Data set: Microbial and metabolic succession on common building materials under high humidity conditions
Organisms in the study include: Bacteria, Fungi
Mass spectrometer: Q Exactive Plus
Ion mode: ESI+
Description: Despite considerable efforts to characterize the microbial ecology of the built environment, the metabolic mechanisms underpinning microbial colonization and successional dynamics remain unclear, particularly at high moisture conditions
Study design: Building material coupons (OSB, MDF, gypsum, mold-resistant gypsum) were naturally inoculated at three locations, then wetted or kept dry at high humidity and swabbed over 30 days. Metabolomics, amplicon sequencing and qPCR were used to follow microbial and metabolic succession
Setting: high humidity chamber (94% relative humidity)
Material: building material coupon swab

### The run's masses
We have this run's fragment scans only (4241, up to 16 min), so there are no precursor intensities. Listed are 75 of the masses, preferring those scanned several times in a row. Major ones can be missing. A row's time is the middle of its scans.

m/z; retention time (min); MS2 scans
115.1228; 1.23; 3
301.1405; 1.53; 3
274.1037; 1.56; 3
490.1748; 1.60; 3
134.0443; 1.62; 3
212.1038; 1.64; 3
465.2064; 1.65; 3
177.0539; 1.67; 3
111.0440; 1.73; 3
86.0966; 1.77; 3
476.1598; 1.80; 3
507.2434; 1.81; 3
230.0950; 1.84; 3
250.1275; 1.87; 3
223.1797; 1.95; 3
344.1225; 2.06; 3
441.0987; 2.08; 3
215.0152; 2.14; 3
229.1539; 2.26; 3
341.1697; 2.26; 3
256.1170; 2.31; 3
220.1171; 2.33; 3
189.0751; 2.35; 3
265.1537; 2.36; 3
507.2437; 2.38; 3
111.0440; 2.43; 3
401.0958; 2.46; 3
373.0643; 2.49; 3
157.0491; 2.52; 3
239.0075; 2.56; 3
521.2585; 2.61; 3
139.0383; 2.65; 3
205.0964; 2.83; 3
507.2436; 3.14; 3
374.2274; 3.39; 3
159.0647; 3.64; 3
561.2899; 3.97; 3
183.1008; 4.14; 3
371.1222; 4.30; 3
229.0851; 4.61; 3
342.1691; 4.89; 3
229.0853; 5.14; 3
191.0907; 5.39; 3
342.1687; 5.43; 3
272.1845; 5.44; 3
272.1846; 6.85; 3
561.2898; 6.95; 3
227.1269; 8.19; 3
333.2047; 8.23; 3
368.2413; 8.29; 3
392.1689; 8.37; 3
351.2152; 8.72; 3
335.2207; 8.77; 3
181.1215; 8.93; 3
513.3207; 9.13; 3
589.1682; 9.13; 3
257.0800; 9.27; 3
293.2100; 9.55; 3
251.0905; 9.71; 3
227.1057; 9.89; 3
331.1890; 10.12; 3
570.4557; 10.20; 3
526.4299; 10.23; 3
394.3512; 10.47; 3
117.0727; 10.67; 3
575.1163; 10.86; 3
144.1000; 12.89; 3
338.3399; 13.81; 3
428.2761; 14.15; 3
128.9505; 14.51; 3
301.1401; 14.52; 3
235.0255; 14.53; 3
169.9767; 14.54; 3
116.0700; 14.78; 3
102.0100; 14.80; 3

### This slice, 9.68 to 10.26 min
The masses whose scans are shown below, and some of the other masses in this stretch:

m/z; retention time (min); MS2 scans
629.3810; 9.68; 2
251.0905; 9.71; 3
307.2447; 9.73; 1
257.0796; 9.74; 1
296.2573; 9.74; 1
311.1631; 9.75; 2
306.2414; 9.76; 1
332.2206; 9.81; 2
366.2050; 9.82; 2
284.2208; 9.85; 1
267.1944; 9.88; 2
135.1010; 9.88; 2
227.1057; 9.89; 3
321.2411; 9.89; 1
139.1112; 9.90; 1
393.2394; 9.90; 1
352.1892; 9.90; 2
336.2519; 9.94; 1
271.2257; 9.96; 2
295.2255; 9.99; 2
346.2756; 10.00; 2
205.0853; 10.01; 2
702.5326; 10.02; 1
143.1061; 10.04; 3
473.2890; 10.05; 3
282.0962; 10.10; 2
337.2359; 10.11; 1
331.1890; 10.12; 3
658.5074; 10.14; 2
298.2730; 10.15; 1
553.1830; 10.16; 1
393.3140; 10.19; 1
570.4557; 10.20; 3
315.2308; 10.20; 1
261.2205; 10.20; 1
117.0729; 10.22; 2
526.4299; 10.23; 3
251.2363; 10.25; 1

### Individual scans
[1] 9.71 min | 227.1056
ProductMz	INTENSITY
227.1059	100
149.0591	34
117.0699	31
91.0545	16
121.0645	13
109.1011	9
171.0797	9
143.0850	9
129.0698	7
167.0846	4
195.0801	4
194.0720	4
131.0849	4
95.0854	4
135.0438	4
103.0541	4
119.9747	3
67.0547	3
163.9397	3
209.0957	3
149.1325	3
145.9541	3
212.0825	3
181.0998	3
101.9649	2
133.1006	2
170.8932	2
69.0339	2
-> The ion is C15H15O2+.
Peaks: 67.0547 = C5H7+; 69.0339 = C4H5O+; 91.0545 = C7H7+; 95.0854 = C7H11+; 103.0541 = C8H7+; 117.0699 = C9H9+; 121.0645 = C8H9O+; 129.0698 = C10H9+ (loss of C5H6O2); 131.0849 = C10H11+ (loss of C5H4O2); 135.0438 = C8H7O2+ (loss of C7H8); 143.0850 = C11H11+ (loss of C4H4O2); 149.0591 = C9H9O2+ (loss of C6H6); 167.0846 = C13H11+ (loss of C2H4O2); 171.0797 = C12H11O+ (loss of C3H4O); 194.0720 = C14H10O+•; 195.0801 = C14H11O+ (loss of CH4O); 209.0957 = C15H13O+ (loss of H2O); 227.1059 = precursor

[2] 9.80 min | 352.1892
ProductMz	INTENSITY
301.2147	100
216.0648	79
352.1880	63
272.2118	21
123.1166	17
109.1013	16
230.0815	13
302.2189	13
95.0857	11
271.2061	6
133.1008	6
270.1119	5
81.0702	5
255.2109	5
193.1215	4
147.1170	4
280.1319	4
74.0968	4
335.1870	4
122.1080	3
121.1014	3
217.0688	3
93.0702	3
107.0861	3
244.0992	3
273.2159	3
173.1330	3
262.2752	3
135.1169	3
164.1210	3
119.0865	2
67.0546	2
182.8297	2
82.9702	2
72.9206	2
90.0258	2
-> By mass alone: 133.1008 C10H13+, 123.1166 C9H15+, 109.1013 C8H13+, 95.0857 C7H11+, 81.0702 C6H9+. No confident formula. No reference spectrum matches.

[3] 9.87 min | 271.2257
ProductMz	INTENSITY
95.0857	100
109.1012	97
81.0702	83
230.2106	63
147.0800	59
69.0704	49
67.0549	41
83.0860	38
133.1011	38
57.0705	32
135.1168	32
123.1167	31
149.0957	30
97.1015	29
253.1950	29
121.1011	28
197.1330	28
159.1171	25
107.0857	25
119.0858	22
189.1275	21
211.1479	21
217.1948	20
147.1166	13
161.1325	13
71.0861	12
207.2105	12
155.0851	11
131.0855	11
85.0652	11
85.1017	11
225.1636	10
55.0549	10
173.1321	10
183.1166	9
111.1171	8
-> Likely formula C16H30O3 ([M+H]+, ion C16H31O3+).
Peaks: 55.0549 = C4H7+; 57.0705 = C4H9+; 67.0549 = C5H7+; 69.0704 = C5H9+; 71.0861 = C5H11+; 81.0702 = C6H9+; 83.0860 = C6H11+; 85.0652 = C5H9O+; 85.1017 = C6H13+; 95.0857 = C7H11+; 97.1015 = C7H13+; 107.0857 = C8H11+; 109.1012 = C8H13+; 111.1171 = C8H15+; 119.0858 = C9H11+; 121.1011 = C9H13+; 123.1167 = C9H15+; 131.0855 = C10H11+; 133.1011 = C10H13+; 135.1168 = C10H15+; 147.1166 = C11H15+; 149.0957 = C10H13O+; 173.1321 = C13H17+; 207.2105 = C15H27+ (loss of CH2O2 + H2O); 217.1948 = C16H25+ (loss of 3 H2O)

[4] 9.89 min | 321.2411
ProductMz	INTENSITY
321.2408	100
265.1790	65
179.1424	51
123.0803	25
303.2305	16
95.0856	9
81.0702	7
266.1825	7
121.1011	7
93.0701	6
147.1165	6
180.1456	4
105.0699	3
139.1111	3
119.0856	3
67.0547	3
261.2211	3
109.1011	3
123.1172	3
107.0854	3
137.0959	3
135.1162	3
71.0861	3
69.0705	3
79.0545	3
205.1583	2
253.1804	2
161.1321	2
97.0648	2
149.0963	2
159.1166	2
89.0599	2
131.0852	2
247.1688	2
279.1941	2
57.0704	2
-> The ion is C20H33O3+.
Peaks: 67.0547 = C5H7+; 69.0705 = C5H9+; 71.0861 = C5H11+; 81.0702 = C6H9+; 93.0701 = C7H9+; 95.0856 = C7H11+; 105.0699 = C8H9+; 107.0854 = C8H11+; 109.1011 = C8H13+; 119.0856 = C9H11+; 121.1011 = C9H13+; 123.0803 = C8H11O+; 123.1172 = C9H15+; 135.1162 = C10H15+; 137.0959 = C9H13O+; 139.1111 = C9H15O+; 147.1165 = C11H15+; 179.1424 = C12H19O+; 261.2211 = C18H29O+ (loss of C2H4O2); 265.1790 = C16H25O3+ (loss of C4H8); 303.2305 = C20H31O2+ (loss of H2O); 321.2408 = precursor

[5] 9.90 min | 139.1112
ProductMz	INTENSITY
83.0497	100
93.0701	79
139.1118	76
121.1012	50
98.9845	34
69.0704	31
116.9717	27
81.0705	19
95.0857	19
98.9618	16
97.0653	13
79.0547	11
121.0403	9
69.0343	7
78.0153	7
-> The ion is C9H15O+.
Structure candidates for C9H14O [M+H]+, most likely first: 2,4-Nonadienal, CCCCC=CC=CC=O 15%; Isophorone, CC1=CC(=O)CC(C)(C)C1 10%; CC(C)C1C=CC(=O)CC1 4%; not listed 71%
Peaks: 69.0343 = C4H5O+ (loss of C5H10); 69.0704 = C5H9+ (loss of C4H6O); 79.0547 = C6H7+ (loss of C3H8O); 81.0705 = C6H9+ (loss of C3H6O); 83.0497 = C5H7O+ (loss of C4H8); 93.0701 = C7H9+ (loss of C2H6O); 95.0857 = C7H11+ (loss of C2H4O); 97.0653 = C6H9O+ (loss of C3H6); 121.1012 = C9H13+ (loss of H2O); 139.1118 = precursor

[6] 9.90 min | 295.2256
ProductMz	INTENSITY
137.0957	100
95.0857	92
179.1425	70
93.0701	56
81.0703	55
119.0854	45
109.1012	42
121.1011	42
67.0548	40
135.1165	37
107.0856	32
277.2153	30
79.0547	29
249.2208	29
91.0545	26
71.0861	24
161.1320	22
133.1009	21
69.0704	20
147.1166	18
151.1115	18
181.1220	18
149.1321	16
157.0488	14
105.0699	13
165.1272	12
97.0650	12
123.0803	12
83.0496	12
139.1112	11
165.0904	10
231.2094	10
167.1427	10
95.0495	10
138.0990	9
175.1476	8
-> The ion is C18H31O3+.
Peaks: 67.0548 = C5H7+; 69.0704 = C5H9+; 71.0861 = C5H11+; 79.0547 = C6H7+; 81.0703 = C6H9+; 83.0496 = C5H7O+; 91.0545 = C7H7+; 93.0701 = C7H9+; 95.0495 = C6H7O+; 95.0857 = C7H11+; 97.0650 = C6H9O+; 105.0699 = C8H9+; 107.0856 = C8H11+; 109.1012 = C8H13+; 119.0854 = C9H11+; 121.1011 = C9H13+; 123.0803 = C8H11O+; 133.1009 = C10H13+; 135.1165 = C10H15+; 137.0957 = C9H13O+; 139.1112 = C9H15O+; 147.1166 = C11H15+; 149.1321 = C11H17+; 151.1115 = C10H15O+; 161.1320 = C12H17+; 165.0904 = C10H13O2+; 165.1272 = C11H17O+; 167.1427 = C11H19O+; 175.1476 = C13H19+; 179.1425 = C12H19O+; 181.1220 = C11H17O2+; 231.2094 = C17H27+ (loss of CH2O2 + H2O); 249.2208 = C17H29O+ (loss of CH2O2); 277.2153 = C18H29O2+ (loss of H2O)

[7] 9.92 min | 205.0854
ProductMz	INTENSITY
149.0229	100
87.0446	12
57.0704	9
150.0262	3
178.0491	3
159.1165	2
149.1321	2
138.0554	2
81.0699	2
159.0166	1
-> The ion is C12H13O3+.
Peaks: 57.0704 = C4H9+; 87.0446 = C4H7O2+; 149.0229 = C8H5O3+ (loss of C4H8)

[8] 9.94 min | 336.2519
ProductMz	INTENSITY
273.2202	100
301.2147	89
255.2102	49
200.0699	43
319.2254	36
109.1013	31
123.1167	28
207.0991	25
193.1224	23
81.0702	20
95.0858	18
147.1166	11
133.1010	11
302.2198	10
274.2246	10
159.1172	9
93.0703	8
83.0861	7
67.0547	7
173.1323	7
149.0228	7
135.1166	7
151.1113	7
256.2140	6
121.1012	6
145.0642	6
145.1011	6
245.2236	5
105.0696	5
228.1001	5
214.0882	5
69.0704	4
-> The ion is C20H34NO3+. Class: Prenol lipids.
Peaks: 67.0547 = C5H7+; 81.0702 = C6H9+; 83.0861 = C6H11+; 93.0703 = C7H9+; 95.0858 = C7H11+; 105.0696 = C8H9+; 109.1013 = C8H13+; 121.1012 = C9H13+; 123.1167 = C9H15+; 133.1010 = C10H13+; 135.1166 = C10H15+; 145.0642 = C10H9O+; 145.1011 = C11H13+; 147.1166 = C11H15+; 149.0228 = C8H5O3+; 151.1113 = C10H15O+; 159.1172 = C12H15+; 173.1323 = C13H17+; 193.1224 = C12H17O2+; 255.2102 = C19H27+; 273.2202 = C19H29O+ (loss of CH5NO2); 301.2147 = C20H29O2+ (loss of H2O + NH3); 319.2254 = C20H31O3+ (loss of NH3)

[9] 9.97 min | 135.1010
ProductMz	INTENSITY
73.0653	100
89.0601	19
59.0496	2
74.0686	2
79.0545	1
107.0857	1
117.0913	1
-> The ion is C6H15O3+.
Peaks: 73.0653 = C4H9O+ (loss of C2H6O2); 89.0601 = C4H9O2+ (loss of C2H6O)

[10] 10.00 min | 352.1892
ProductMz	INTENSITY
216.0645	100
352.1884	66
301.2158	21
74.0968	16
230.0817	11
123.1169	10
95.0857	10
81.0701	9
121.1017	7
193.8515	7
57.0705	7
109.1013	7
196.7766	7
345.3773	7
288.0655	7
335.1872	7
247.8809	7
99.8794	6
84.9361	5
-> Tentative composition C22H26NO3+.
Peaks: 57.0705 = C4H9+; 74.0968 = C4H12N+; 81.0701 = C6H9+; 95.0857 = C7H11+; 109.1013 = C8H13+; 121.1017 = C9H13+; 123.1169 = C9H15+; 216.0645 = C12H10NO3+; 230.0817 = C13H12NO3+; 352.1884 = precursor

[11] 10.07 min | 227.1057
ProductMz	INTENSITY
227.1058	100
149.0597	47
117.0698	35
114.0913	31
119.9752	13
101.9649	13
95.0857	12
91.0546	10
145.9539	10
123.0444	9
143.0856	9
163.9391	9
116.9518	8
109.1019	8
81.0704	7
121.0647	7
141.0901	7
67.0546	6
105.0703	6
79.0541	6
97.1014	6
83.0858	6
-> Likely formula C15H14O2 ([M+H]+, ion C15H15O2+).
Structure candidates for C15H14O2 [M+H]+, most likely first: Pinosylvin methyl ether, COc1cc(O)cc(C=Cc2ccccc2)c1 52%; not listed 48%
Peaks: 67.0546 = C5H7+; 79.0541 = C6H7+; 81.0704 = C6H9+; 91.0546 = C7H7+; 95.0857 = C7H11+; 105.0703 = C8H9+; 117.0698 = C9H9+; 121.0647 = C8H9O+; 123.0444 = C7H7O2+; 143.0856 = C11H11+ (loss of C4H4O2); 149.0597 = C9H9O2+ (loss of C6H6); 227.1058 = precursor

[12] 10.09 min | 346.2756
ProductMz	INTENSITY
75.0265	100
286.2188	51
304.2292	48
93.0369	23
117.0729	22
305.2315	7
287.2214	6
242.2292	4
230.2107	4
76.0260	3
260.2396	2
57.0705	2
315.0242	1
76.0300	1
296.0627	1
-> Mass differences fit C3H6 to 304.2292. Candidate ion formulas, none certain: C19H40NO2S+ 0.13. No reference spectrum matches.

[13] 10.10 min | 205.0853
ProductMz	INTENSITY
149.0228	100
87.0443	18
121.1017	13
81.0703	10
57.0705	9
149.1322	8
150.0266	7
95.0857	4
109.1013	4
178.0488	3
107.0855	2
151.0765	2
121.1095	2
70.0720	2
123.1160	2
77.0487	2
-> The ion is C12H13O3+. Class: Benzene and substituted derivatives.
Peaks: 57.0705 = C4H9+; 81.0703 = C6H9+; 87.0443 = C4H7O2+; 121.1017 = C9H13+ (loss of C3O3); 149.0228 = C8H5O3+ (loss of C4H8)

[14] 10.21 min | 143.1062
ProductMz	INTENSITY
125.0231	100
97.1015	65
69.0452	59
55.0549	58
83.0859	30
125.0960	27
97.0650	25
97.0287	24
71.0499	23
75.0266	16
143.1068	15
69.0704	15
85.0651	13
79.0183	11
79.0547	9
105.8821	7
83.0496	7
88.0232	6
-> Likely formula C8H14O2 ([M+H]+, ion C8H15O2+).
Structure candidates for C8H14O2 [M+H]+, most likely first: Cyclohexyl acetate, CC(=O)OC1CCCCC1 24%; hex-2-enyl acetate, CCCC=CCOC(C)=O 8%; Cyclohexylacetic acid, O=C(O)CC1CCCCC1 7%; CCCC1CCCC(=O)O1 5%; gamma-Octanolactone, CCCCC1CCC(=O)O1 4%; not listed 52%
Peaks: 55.0549 = C4H7+ (loss of C4H8O2); 69.0704 = C5H9+ (loss of C3H6O2); 71.0499 = C4H7O+ (loss of C4H8O); 79.0547 = C6H7+; 83.0496 = C5H7O+ (loss of C3H8O); 83.0859 = C6H11+ (loss of C2H4O2); 85.0651 = C5H9O+ (loss of C3H6O); 97.0650 = C6H9O+ (loss of C2H6O); 97.1015 = C7H13+ (loss of CH2O2); 125.0960 = C8H13O+ (loss of H2O); 143.1068 = precursor

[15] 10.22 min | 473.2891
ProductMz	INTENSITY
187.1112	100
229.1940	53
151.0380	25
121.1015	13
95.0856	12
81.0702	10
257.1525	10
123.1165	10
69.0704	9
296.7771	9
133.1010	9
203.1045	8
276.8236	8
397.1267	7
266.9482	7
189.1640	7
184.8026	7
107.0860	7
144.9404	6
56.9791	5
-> Tentative composition C28H41O6+. This scan alone may not settle the call.
Peaks: 69.0704 = C5H9+; 81.0702 = C6H9+; 95.0856 = C7H11+; 107.0860 = C8H11+; 121.1015 = C9H13+; 123.1165 = C9H15+; 133.1010 = C10H13+; 151.0380 = C8H7O3+; 187.1112 = C13H15O+; 189.1640 = C14H21+; 229.1940 = C17H25+; 257.1525 = C17H21O2+

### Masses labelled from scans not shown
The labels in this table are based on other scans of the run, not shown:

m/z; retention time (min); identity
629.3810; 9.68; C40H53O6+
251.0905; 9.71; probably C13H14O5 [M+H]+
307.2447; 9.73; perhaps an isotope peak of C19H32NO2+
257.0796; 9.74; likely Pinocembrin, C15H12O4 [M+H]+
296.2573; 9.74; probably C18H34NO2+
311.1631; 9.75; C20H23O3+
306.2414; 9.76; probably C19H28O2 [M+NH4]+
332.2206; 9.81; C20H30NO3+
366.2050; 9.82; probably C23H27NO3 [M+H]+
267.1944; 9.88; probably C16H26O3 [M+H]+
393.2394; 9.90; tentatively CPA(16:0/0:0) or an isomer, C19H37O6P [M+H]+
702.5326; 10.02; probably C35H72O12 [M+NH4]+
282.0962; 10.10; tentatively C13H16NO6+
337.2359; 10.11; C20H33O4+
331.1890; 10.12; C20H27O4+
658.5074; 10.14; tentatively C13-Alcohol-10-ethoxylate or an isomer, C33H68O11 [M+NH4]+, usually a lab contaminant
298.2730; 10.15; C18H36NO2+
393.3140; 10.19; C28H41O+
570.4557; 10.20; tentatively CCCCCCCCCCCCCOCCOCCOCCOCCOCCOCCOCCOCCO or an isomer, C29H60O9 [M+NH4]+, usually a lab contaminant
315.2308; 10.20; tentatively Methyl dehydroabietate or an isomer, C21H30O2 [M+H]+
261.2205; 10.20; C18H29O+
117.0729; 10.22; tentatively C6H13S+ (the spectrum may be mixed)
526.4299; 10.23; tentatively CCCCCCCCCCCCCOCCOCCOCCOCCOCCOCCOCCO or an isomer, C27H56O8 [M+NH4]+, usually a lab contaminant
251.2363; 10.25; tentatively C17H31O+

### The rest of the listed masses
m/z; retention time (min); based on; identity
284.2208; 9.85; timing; probably [M+NH4]+ of the molecule that gives 267.1944 (C16H26O3)
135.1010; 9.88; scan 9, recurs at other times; C6H15O3+ (perhaps background, or a peak's tail)
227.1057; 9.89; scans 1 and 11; probably C15H14O2 [M+H]+
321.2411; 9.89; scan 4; C20H33O3+
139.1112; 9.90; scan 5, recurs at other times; C9H15O+ (perhaps background, or a peak's tail)
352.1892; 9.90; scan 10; tentatively C22H26NO3+
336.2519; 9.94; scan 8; C20H34NO3+
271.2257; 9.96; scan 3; probably C16H30O3 [M+H]+
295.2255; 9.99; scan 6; C18H31O3+
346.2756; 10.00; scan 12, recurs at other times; not assigned (perhaps background, or a peak's tail)
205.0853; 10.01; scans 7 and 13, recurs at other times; C12H13O3+ (perhaps background, or a peak's tail)
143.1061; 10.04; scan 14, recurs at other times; probably C8H14O2 [M+H]+ (perhaps background, or a peak's tail)
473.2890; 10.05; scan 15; tentatively C28H41O6+
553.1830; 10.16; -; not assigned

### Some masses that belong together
- At 9.88 min, 2 masses probably come from one molecule, C16H26O3: 267.1944 [M+H]+ and 284.2208 [M+NH4]+.